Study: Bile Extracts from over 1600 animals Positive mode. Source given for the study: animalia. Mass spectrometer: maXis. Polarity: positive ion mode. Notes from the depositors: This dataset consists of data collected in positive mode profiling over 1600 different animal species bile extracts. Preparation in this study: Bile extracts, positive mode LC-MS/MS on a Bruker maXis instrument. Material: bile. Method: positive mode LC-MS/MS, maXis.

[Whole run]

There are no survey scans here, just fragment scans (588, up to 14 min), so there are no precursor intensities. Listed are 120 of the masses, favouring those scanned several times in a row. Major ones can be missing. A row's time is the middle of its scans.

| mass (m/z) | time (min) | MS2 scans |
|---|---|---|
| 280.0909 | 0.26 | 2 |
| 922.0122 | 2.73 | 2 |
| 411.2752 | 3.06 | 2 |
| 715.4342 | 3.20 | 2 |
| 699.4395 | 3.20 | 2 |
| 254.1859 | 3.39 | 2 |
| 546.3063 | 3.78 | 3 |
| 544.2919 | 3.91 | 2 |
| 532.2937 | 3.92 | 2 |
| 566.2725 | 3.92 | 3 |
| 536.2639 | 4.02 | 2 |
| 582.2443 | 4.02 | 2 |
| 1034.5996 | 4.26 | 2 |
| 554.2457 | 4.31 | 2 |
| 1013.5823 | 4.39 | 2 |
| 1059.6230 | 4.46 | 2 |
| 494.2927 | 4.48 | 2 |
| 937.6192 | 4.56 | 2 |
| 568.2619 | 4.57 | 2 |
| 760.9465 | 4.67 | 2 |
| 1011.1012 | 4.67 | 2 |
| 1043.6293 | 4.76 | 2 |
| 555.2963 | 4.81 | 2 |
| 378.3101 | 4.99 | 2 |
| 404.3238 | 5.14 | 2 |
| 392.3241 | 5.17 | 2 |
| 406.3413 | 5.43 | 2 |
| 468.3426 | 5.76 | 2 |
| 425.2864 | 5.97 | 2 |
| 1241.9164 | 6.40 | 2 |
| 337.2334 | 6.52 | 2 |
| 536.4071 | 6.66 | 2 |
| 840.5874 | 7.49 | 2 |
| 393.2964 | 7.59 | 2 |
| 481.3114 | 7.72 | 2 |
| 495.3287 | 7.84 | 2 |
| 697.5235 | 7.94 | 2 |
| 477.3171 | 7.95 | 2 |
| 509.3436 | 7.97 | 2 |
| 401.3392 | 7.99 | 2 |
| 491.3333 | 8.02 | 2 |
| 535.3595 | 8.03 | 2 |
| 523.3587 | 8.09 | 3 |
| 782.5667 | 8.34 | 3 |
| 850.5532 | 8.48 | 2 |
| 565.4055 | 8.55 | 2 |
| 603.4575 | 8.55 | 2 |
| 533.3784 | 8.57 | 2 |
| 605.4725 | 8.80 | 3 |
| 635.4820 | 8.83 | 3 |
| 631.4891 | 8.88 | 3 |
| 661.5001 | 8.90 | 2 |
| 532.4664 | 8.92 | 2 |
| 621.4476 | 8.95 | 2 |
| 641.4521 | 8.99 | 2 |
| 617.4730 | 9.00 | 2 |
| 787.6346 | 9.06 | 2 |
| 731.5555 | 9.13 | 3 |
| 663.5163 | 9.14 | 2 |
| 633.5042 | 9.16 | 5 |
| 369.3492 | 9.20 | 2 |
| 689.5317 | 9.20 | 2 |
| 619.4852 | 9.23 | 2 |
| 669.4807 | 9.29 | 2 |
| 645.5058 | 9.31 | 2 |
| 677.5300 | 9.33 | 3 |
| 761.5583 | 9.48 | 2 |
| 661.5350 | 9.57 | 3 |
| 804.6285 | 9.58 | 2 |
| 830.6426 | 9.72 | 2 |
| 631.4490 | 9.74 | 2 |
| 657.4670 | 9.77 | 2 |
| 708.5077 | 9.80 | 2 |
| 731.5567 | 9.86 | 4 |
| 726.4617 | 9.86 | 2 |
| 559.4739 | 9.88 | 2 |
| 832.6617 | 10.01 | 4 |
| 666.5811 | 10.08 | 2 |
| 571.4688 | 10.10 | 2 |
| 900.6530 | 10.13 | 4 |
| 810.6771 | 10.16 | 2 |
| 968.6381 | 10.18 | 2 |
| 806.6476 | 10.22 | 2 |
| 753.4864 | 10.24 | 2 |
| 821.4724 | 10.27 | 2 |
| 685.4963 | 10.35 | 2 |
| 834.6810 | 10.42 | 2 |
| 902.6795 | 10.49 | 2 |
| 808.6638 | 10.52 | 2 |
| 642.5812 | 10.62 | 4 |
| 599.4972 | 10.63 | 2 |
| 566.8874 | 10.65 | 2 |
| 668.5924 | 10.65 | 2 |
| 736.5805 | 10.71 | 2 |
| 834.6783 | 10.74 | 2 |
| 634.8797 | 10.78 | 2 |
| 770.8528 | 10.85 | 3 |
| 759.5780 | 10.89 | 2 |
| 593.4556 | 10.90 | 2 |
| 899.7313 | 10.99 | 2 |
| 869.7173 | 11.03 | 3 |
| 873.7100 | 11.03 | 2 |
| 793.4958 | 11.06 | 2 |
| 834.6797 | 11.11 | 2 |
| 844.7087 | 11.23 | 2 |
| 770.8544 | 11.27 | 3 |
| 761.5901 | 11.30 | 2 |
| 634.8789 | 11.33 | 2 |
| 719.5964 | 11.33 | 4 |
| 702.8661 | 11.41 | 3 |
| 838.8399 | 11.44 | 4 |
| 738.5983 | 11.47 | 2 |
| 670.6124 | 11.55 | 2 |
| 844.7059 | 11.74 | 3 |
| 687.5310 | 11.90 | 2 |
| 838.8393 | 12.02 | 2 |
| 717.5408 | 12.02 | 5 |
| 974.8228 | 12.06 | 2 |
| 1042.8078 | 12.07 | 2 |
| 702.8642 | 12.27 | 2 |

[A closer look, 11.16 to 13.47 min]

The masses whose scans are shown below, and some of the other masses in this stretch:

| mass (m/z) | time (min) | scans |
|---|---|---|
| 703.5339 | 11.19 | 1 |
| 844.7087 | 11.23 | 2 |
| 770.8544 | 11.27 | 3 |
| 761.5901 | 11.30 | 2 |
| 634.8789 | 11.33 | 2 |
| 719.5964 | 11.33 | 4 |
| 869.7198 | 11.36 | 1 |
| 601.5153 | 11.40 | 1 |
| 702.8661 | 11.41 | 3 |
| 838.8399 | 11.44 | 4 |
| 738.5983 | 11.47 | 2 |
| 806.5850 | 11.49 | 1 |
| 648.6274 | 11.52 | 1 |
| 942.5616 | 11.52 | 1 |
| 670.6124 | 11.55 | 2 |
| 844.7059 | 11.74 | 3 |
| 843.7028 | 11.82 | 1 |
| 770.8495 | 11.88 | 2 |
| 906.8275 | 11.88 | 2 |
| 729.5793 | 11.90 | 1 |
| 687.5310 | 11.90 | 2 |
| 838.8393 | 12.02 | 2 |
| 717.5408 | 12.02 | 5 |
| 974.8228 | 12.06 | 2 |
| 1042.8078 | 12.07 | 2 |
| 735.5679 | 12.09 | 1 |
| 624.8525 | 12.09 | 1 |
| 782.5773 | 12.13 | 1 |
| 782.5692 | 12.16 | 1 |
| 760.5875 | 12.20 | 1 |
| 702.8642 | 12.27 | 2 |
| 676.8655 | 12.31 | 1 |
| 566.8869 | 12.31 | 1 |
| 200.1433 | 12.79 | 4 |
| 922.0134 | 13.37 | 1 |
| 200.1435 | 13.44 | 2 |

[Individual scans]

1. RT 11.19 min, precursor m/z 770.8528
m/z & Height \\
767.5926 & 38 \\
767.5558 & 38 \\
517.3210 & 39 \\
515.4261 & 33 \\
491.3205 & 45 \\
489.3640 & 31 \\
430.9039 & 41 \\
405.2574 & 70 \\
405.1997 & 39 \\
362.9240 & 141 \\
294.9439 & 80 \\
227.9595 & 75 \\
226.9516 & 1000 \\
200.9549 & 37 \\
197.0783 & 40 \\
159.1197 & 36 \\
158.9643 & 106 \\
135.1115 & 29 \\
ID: Reads as salt cluster ion.

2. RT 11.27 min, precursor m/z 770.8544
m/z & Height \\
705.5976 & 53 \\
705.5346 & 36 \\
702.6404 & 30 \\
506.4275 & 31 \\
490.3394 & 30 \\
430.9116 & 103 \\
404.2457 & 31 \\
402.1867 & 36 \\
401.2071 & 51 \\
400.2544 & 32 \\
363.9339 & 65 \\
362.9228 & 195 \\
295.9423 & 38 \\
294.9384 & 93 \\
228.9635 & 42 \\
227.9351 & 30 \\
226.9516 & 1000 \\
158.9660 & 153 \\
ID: Reads as salt cluster ion. A better scan would help confirm this.

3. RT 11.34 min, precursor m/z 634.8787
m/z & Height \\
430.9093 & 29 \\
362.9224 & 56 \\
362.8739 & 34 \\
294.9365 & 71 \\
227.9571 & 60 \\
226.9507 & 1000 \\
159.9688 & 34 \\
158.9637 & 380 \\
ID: Reads as salt cluster ion.

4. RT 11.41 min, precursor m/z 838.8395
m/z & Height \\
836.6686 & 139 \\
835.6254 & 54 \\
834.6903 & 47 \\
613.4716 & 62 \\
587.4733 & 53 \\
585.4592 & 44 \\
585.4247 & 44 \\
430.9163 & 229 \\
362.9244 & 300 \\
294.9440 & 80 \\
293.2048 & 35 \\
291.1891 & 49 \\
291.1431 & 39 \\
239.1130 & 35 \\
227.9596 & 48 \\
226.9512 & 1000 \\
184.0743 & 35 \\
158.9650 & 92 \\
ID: Reads as salt cluster ion.

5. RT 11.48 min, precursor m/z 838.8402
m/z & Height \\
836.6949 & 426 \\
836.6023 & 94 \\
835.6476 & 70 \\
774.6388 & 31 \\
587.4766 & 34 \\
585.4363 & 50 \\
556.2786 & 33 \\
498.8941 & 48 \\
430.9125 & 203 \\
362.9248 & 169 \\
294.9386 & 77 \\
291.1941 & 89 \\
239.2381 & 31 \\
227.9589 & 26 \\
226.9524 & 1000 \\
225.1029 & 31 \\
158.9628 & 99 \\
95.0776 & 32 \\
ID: Reads as salt cluster ion.

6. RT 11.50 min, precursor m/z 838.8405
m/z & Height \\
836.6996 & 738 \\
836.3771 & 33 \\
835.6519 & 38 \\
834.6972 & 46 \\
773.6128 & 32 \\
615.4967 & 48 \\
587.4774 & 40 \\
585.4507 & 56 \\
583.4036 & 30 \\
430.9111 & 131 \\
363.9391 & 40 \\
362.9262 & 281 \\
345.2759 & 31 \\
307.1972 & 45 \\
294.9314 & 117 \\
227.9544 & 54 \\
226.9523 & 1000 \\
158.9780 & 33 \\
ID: Reads as salt cluster ion. A better scan would help confirm this.

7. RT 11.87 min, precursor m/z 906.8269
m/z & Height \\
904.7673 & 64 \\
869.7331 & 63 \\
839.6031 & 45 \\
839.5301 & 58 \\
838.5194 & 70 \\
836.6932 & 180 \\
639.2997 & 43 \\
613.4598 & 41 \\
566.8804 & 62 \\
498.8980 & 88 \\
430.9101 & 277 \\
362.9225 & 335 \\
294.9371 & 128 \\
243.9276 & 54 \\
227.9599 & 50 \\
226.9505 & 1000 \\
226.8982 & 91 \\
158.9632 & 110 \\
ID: Reads as salt cluster ion. A better scan would help confirm this.

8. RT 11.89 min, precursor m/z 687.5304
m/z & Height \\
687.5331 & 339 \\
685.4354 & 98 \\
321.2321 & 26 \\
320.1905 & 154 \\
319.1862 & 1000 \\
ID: Ranked ion formulas (unconfirmed): C41H71N2O6+, score 0.13.

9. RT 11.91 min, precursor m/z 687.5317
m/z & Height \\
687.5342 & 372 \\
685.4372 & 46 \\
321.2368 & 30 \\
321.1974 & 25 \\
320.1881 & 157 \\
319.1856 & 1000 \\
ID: Ranked ion formulas (unconfirmed): C39H76O7P+, score 0.36.

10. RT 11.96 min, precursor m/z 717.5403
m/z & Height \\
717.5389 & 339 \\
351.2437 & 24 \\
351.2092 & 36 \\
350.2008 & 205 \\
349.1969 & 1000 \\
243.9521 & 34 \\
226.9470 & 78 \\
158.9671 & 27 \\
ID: Ion formula probably C45H74NaO5+.

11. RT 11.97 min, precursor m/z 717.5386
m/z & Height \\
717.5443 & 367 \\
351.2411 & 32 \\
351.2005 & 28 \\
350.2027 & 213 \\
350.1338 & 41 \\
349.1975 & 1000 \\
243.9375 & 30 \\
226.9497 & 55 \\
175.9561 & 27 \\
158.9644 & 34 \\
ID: Ion formula probably C45H74NaO5+.

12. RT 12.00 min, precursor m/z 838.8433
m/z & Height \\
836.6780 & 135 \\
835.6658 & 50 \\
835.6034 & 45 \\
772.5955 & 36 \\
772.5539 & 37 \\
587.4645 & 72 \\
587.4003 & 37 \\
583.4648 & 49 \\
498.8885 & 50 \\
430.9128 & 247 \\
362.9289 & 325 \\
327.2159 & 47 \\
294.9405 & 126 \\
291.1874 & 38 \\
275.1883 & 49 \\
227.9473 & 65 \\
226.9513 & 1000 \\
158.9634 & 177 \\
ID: Reads as salt cluster ion.

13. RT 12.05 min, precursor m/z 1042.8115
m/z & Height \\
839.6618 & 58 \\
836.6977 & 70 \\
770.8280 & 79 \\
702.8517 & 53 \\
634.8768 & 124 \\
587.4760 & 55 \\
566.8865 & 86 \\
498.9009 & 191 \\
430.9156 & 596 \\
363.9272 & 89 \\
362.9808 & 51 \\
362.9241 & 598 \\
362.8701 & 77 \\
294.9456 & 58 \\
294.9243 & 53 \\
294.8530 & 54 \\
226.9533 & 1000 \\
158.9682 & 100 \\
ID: Reads as salt cluster ion (C15H13O28F3Na15+).

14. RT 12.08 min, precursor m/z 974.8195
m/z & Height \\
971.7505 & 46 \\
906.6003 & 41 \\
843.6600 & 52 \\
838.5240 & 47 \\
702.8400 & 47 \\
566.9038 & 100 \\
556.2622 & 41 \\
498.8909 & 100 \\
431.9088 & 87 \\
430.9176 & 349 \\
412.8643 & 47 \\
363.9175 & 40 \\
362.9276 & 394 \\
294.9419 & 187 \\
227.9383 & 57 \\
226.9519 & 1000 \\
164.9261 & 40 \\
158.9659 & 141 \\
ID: Ion formula probably C63H108NO6+. A better scan would help confirm this. Much of the strong signal is not assigned to this ion.

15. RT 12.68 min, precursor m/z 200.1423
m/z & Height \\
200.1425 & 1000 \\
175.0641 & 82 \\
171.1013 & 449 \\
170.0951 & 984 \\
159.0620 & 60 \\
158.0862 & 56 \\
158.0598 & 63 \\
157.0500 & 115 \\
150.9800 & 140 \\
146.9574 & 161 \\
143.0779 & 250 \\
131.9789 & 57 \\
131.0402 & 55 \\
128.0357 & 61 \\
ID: Composition C14H18N+; not identified further. A better scan would help confirm this.

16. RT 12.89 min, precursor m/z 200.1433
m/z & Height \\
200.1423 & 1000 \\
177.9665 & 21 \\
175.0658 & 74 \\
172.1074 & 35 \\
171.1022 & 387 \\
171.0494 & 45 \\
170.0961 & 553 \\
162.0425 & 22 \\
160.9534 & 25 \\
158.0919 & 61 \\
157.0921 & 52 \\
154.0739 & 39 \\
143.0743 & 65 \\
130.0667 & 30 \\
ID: Ion C14H18N+, likely [M+H]+ of C14H17N; structure open. A better scan would help confirm this.
Peak formulas, by exact mass:
  200.1423 = C14H18N+ (precursor)
  170.0961 = C12H12N+ (C2H6 lost)
  130.0667 = C9H8N+ (C5H10 lost)

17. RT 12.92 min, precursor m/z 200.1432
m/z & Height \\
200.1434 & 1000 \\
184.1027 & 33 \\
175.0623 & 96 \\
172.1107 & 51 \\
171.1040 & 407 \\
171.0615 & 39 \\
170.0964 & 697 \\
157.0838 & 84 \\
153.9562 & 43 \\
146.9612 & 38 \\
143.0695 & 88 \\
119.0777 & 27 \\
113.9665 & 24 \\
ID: Ion C14H18N+, likely [M+H]+ of C14H17N; structure open. A better scan would help confirm this.
Peak formulas, by exact mass:
  200.1434 = C14H18N+ (precursor)
  170.0964 = C12H12N+ (C2H6 lost)

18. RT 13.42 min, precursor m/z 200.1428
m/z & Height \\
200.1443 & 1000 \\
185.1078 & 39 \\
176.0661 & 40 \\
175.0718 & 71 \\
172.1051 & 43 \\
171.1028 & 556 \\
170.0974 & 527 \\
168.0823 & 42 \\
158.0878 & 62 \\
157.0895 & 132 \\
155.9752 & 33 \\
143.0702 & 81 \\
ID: Composition C14H18N+; not identified further. A better scan would help confirm this.

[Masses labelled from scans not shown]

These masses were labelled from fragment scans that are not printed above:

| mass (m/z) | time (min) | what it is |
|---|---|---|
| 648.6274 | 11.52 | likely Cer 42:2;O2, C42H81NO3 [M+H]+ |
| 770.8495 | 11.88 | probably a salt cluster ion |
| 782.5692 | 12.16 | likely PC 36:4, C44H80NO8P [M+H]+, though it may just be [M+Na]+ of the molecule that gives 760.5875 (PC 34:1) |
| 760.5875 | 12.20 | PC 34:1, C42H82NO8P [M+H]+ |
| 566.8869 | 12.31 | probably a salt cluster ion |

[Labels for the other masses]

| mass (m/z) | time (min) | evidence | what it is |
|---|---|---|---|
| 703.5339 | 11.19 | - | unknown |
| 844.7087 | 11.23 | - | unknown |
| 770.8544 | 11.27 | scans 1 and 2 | probably a salt cluster ion |
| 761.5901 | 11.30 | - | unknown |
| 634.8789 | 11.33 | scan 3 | probably a salt cluster ion |
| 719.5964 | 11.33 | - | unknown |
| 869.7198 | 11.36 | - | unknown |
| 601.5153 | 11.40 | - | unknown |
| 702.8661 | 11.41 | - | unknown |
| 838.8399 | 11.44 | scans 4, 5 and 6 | probably a salt cluster ion |
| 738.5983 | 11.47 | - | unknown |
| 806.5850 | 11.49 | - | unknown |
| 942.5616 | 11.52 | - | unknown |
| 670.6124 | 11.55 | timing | probably [M+Na]+ of the molecule that gives 648.6274 (likely Cer 42:2;O2) |
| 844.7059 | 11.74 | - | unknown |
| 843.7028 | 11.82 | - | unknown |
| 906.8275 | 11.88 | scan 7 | probably a salt cluster ion |
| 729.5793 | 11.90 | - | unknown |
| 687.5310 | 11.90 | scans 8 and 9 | unknown |
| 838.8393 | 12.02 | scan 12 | probably a salt cluster ion |
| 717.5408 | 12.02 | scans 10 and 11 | tentatively C45H74NaO5+ |
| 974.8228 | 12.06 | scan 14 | tentatively C63H108NO6+ (the spectrum may be mixed) |
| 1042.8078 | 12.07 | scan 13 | probably a salt cluster ion |
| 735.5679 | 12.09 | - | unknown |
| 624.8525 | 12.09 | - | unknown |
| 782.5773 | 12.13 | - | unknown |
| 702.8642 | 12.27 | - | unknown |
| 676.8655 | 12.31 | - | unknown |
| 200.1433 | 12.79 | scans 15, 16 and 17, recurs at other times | probably C14H17N [M+H]+ (perhaps background, or a peak's tail) |
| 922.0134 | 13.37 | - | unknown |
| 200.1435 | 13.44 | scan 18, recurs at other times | probably C14H18N+ (perhaps background, or a peak's tail) |

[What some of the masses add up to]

- At 11.52 min, 2 masses probably come from one molecule, likely Cer 42:2;O2 (C42H81NO3): 648.6274 [M+H]+ and 670.6124 [M+Na]+.